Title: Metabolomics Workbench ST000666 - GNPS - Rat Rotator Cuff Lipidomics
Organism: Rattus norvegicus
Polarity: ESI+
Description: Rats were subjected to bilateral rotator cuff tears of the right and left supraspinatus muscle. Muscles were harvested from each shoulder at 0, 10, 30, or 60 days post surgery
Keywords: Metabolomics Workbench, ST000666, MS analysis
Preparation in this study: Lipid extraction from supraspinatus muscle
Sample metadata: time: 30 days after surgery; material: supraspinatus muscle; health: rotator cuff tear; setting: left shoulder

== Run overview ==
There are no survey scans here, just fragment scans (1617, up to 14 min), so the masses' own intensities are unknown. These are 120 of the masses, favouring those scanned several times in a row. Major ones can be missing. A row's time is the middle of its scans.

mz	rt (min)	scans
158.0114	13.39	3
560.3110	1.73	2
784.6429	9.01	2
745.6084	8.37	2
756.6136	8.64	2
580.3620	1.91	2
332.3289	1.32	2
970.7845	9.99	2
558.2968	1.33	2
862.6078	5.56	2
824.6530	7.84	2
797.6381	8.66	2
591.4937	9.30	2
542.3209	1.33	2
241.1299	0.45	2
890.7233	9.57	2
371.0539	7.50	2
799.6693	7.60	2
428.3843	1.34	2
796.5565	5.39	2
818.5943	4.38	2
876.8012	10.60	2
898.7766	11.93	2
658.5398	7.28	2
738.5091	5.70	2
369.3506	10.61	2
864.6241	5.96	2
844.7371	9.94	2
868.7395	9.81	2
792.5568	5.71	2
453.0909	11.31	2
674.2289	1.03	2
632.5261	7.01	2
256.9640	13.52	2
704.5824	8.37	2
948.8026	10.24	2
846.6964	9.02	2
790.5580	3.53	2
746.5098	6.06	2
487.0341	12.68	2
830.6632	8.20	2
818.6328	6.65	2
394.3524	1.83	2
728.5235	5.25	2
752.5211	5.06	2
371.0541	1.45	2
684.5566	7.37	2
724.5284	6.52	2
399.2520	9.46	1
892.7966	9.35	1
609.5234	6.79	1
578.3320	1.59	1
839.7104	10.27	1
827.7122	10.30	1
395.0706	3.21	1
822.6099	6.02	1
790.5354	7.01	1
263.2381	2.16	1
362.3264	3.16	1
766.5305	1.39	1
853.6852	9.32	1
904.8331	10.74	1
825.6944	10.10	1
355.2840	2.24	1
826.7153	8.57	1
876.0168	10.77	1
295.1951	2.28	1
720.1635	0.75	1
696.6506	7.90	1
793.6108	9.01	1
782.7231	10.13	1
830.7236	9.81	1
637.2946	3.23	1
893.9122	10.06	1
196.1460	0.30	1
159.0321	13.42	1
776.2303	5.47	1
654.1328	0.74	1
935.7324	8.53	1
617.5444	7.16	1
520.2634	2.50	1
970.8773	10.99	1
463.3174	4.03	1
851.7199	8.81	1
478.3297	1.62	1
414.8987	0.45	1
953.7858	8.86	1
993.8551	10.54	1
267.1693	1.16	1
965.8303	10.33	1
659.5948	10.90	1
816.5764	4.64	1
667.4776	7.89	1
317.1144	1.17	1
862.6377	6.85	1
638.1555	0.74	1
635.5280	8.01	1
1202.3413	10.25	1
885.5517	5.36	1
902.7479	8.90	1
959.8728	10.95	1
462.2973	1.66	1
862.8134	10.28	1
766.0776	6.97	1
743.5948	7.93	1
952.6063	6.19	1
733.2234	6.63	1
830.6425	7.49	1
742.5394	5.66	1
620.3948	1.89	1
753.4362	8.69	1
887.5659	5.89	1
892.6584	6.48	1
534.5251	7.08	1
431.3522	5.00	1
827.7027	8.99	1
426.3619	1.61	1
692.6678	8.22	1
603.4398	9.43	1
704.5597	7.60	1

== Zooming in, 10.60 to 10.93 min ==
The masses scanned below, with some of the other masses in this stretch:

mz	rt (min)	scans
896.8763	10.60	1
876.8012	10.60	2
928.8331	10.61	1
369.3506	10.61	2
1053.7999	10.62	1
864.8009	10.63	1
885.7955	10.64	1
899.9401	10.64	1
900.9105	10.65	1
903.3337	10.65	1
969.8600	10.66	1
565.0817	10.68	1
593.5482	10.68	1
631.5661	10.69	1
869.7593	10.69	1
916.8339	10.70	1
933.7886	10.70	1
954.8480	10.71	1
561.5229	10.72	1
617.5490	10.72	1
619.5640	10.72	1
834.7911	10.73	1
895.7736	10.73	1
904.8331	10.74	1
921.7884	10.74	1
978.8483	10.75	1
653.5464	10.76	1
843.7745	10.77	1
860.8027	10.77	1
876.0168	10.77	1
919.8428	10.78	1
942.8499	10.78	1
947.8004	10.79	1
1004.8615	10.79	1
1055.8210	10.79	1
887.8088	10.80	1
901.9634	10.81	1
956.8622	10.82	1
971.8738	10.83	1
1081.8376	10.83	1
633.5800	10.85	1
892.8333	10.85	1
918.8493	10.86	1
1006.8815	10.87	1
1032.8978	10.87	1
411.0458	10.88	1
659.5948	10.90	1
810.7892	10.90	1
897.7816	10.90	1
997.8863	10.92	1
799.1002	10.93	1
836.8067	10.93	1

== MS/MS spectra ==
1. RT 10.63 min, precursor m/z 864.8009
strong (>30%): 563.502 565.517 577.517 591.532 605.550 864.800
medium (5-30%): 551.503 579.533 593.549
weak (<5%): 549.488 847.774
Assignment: triacylglycerol; TG 51:1; C54H102O6; [M+NH4]+. Sum composition; the individual chains are not resolved.
Peak formulas, by exact mass:
549.488: C35H65O4+
551.503: C35H67O4+
563.502: C36H67O4+
565.517: C36H69O4+
577.517: C37H69O4+
579.533: C37H71O4+
591.532: C38H71O4+
593.549: C38H73O4+
605.550: C39H73O4+
847.774: C54H103O6+
864.800: C54H106NO6+ (precursor)

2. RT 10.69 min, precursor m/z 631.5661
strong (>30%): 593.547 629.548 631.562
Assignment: Reads as inorganic or metal-containing ion. Confidence 0.80.

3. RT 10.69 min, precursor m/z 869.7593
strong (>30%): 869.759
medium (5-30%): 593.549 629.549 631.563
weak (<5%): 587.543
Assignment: Comes out with scan 1, and together they fit one molecule, C54H102O6, as [M+NH4]+ there and [M+Na]+ here. The ion is then C54H102NaO6+.
Peak formulas, by exact mass:
587.543: C39H71O3+
869.759: C54H102NaO6+ (precursor)

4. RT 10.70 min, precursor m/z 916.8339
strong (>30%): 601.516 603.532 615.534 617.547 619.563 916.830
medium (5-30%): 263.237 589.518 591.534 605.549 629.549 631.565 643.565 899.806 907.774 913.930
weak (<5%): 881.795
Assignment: triacylglycerol; TG 55:3; C58H106O6; [M+NH4]+. Only the total of carbons and double bonds is known.
Peak formulas, by exact mass:
263.237: C18H31O+
589.518: C38H69O4+
591.534: C38H71O4+
601.516: C39H69O4+
603.532: C39H71O4+
605.549: C39H73O4+
615.534: C40H71O4+
617.547: C40H73O4+
619.563: C40H75O4+
629.549: C41H73O4+
631.565: C41H75O4+
643.565: C42H75O4+
881.795: C58H105O5+
899.806: C58H107O6+
916.830: C58H110NO6+ (precursor)

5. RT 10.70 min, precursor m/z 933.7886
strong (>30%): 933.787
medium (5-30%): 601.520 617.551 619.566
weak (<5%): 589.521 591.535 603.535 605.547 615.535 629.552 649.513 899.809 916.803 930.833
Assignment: Tentative composition C59H106NaO6+. Confidence 0.64. Likely class: Glycerolipids.
Peak formulas, by exact mass:
589.521: C38H69O4+
933.787: C59H106NaO6+ (precursor)

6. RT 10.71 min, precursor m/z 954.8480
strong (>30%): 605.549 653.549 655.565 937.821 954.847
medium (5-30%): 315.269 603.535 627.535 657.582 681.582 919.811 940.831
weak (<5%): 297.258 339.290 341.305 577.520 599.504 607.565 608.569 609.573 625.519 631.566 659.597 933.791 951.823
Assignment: Lipid: TG 58:5 (C61H108O6, [M+NH4]+). Sum composition; the individual chains are not resolved.
Peak formulas, by exact mass:
297.258: C22H33+
315.269: C22H35O+
339.290: C21H39O3+
341.305: C21H41O3+
577.520: C37H69O4+
599.504: C39H67O4+
603.535: C39H71O4+
605.549: C39H73O4+
607.565: C39H75O4+
625.519: C41H69O4+
627.535: C41H71O4+
631.566: C41H75O4+
653.549: C43H73O4+
655.565: C43H75O4+
657.582: C43H77O4+
659.597: C43H79O4+
681.582: C45H77O4+
919.811: C61H107O5+
937.821: C61H109O6+
940.831: C60H110NO6+
954.847: C61H112NO6+ (precursor)

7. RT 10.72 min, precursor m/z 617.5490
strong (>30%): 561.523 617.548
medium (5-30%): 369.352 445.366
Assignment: Ranked ion formulas (unconfirmed): C40H73O4+ 0.81. Top candidate: [M+H]+ of C40H72O4. If C40H73O4+: fragments: 561.523 C37H69O3+, 445.366 C29H49O3+, 369.352 C27H45+.

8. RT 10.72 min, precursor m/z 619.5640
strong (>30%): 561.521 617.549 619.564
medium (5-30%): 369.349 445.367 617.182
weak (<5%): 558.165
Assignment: Reads as inorganic or metal-containing ion. A better scan would help confirm this. Confidence 0.78.

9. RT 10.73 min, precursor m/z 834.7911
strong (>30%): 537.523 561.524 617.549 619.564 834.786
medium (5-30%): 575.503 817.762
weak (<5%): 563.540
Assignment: C53H104NO5+; most likely C53H100O5 as [M+NH4]+. No structure assigned. Confidence 0.98. Likely class: Glycerolipids.
Peak formulas, by exact mass:
537.523: C35H69O3+
561.524: C37H69O3+
563.540: C37H71O3+
619.564: C40H75O4+
817.762: C53H101O5+
834.786: C53H104NO5+ (precursor)

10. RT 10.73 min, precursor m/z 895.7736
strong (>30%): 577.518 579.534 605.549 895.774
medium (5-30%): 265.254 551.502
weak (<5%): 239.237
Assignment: C56H104NaO6+; most likely C56H104O6 as [M+Na]+. No structure assigned. Confidence 0.93. Likely class: Glycerolipids.
Peak formulas, by exact mass:
239.237: C16H31O+
265.254: C18H33O+
895.774: C56H104NaO6+ (precursor)

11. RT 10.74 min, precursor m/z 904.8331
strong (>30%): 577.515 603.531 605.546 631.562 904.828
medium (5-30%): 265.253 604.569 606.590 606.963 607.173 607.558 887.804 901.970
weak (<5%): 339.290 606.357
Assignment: [M+NH4]+ of TG 54:2, C57H106O6 (rule-based lipid annotation). Only the total of carbons and double bonds is known.
Peak formulas, by exact mass:
265.253: C18H33O+
339.290: C21H39O3+
604.569: C39H74NO3+
887.804: C57H107O6+
904.828: C57H110NO6+ (precursor)

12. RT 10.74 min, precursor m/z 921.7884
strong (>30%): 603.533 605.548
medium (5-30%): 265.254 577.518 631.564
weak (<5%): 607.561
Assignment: Comes out with scan 4, and together they fit one molecule, C58H106O6, as [M+NH4]+ there and [M+Na]+ here. The ion is then C58H106NaO6+.
Peak formulas, by exact mass:
265.254: C18H33O+
607.561: C37H76NaO4+

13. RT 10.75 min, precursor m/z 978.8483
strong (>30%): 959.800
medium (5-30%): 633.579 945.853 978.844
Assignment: The ion is C61H113NNaO6+. Another ion of the same compound would help confirm this. Much of the strong signal is not assigned to this ion.

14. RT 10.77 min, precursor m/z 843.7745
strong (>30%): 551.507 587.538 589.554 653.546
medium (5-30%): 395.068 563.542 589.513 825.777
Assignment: Tentative composition C55H103O5+. A better scan would help confirm this. Confidence 0.77.
Peak formulas, by exact mass:
551.507: C35H67O4+
563.542: C37H71O3+
587.538: C39H71O3+
589.554: C39H73O3+

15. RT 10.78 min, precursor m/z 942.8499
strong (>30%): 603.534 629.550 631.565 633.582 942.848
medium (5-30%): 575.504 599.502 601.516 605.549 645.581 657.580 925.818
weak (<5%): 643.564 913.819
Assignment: triacylglycerol; TG 57:4; C60H108O6; [M+NH4]+.
Peak formulas, by exact mass:
575.504: C37H67O4+
599.502: C39H67O4+
603.534: C39H71O4+
605.549: C39H73O4+
629.550: C41H73O4+
631.565: C41H75O4+
633.582: C41H77O4+
643.564: C42H75O4+
645.581: C42H77O4+
657.580: C43H77O4+
913.819: C59H109O6+
925.818: C60H109O6+
942.848: C60H112NO6+ (precursor)

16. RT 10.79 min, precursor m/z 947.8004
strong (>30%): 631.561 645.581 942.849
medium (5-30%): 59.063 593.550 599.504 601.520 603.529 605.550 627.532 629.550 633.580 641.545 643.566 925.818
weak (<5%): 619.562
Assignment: Elutes with scan 15, and together they fit one molecule, C60H108O6, as [M+NH4]+ there and [M+Na]+ here. So this ion is probably C60H108NaO6+.

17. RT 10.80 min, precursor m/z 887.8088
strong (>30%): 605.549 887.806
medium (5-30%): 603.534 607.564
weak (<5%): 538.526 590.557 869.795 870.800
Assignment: Appears at about the same time as scan 11, and the two masses fit one molecule, C57H106O6, as [M+NH4]+ there and [M+H]+ here. So this ion is probably C57H107O6+.
Peak formulas, by exact mass:
603.534: C39H71O4+
605.549: C39H73O4+
607.564: C39H75O4+
869.795: C57H105O5+
887.806: C57H107O6+ (precursor)

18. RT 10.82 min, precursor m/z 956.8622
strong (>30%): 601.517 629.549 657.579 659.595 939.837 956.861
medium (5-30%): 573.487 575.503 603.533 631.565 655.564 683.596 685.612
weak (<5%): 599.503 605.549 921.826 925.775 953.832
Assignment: [M+NH4]+ of TG 58:4, C61H110O6 (rule-based lipid annotation).
Peak formulas, by exact mass:
573.487: C37H65O4+
575.503: C37H67O4+
599.503: C39H67O4+
601.517: C39H69O4+
603.533: C39H71O4+
605.549: C39H73O4+
629.549: C41H73O4+
631.565: C41H75O4+
655.564: C43H75O4+
657.579: C43H77O4+
659.595: C43H79O4+
683.596: C45H79O4+
685.612: C45H81O4+
921.826: C61H109O5+
939.837: C61H111O6+
956.861: C61H114NO6+ (precursor)

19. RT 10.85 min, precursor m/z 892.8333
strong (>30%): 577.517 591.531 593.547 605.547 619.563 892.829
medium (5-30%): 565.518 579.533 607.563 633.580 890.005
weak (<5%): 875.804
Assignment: [M+NH4]+ of TG 53:1, C56H106O6 (rule-based lipid annotation).
Peak formulas, by exact mass:
565.518: C36H69O4+
577.517: C37H69O4+
579.533: C37H71O4+
591.531: C38H71O4+
605.547: C39H73O4+
607.563: C39H75O4+
619.563: C40H75O4+
633.580: C41H77O4+
875.804: C56H107O6+
892.829: C56H110NO6+ (precursor)

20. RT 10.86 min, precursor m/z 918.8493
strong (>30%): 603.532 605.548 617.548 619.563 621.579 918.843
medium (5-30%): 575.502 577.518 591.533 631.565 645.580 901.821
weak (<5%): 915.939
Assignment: triacylglycerol; TG 55:2; C58H108O6; [M+NH4]+.
Peak formulas, by exact mass:
575.502: C37H67O4+
577.518: C37H69O4+
591.533: C38H71O4+
603.532: C39H71O4+
605.548: C39H73O4+
617.548: C40H73O4+
619.563: C40H75O4+
621.579: C40H77O4+
631.565: C41H75O4+
645.580: C42H77O4+
901.821: C58H109O6+
918.843: C58H112NO6+ (precursor)

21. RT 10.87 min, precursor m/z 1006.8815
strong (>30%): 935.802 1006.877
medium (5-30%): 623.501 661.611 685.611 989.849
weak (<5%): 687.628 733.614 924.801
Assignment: Level 3: TG 62:7 | C65H112O6 | [M+NH4]+.
Peak formulas, by exact mass:
623.501: C41H67O4+
661.611: C43H81O4+
685.611: C45H81O4+
687.628: C45H83O4+
733.614: C49H81O4+
924.801: C59H106NO6+
935.802: C61H107O6+
989.849: C65H113O6+
1006.877: C65H116NO6+ (precursor)

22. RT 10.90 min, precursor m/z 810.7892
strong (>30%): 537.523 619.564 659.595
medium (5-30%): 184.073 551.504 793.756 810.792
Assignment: C51H104NO5+; most likely C51H100O5 as [M+NH4]+. No structure assigned.

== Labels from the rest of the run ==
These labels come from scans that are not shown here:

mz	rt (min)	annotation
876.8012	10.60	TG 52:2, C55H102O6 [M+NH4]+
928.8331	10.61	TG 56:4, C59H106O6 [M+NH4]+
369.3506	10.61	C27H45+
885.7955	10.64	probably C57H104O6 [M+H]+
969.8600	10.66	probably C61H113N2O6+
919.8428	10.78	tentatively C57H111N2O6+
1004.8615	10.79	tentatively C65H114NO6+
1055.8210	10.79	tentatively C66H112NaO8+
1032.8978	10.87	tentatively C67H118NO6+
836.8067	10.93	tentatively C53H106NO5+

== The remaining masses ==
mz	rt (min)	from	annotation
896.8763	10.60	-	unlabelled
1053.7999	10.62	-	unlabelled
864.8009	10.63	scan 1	TG 51:1, C54H102O6 [M+NH4]+
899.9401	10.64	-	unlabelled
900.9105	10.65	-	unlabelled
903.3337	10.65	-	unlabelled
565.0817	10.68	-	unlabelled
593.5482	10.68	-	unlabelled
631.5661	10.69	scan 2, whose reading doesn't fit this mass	unlabelled
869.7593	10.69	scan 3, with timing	probably [M+Na]+ of the molecule that gives 864.8009 (TG 51:1)
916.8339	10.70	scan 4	TG 55:3, C58H106O6 [M+NH4]+
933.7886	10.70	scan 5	tentatively C59H106NaO6+
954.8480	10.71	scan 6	TG 58:5, C61H108O6 [M+NH4]+
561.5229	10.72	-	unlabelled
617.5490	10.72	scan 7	unlabelled
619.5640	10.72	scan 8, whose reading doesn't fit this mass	unlabelled
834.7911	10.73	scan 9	probably C53H100O5 [M+NH4]+
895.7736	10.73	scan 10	probably C56H104O6 [M+Na]+
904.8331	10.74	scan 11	TG 54:2, C57H106O6 [M+NH4]+
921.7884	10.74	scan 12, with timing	probably [M+Na]+ of the molecule that gives 916.8339 (TG 55:3)
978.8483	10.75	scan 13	probably C61H113NNaO6+ (the spectrum may be mixed)
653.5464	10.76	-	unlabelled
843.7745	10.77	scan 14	tentatively C55H103O5+
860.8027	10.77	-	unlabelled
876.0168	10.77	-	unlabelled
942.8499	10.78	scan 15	TG 57:4, C60H108O6 [M+NH4]+
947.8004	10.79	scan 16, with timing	probably [M+Na]+ of the molecule that gives 942.8499 (TG 57:4)
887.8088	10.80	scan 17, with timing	probably [M+H]+ of the molecule that gives 904.8331 (TG 54:2)
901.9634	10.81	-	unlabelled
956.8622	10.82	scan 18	TG 58:4, C61H110O6 [M+NH4]+
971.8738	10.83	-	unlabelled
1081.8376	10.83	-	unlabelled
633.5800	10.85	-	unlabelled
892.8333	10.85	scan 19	TG 53:1, C56H106O6 [M+NH4]+
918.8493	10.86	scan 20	TG 55:2, C58H108O6 [M+NH4]+
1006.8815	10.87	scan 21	TG 62:7, C65H112O6 [M+NH4]+
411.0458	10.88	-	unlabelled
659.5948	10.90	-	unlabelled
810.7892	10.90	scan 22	probably C51H100O5 [M+NH4]+
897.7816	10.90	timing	probably [M+Na]+ of the molecule that gives 892.8333 (TG 53:1)
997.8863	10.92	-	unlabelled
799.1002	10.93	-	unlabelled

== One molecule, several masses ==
- At 10.63 min, 2 masses probably come from one molecule, TG 51:1 (C54H102O6): 864.8009 [M+NH4]+ and 869.7593 [M+Na]+.
- At 10.70 min, 2 masses probably come from one molecule, TG 55:3 (C58H106O6): 916.8339 [M+NH4]+ and 921.7884 [M+Na]+.
- At 10.74 min, 2 masses probably come from one molecule, TG 54:2 (C57H106O6): 904.8331 [M+NH4]+ and 887.8088 [M+H]+.
- At 10.78 min, 2 masses probably come from one molecule, TG 57:4 (C60H108O6): 942.8499 [M+NH4]+ and 947.8004 [M+Na]+.
- At 10.85 min, 2 masses probably come from one molecule, TG 53:1 (C56H106O6): 892.8333 [M+NH4]+ and 897.7816 [M+Na]+.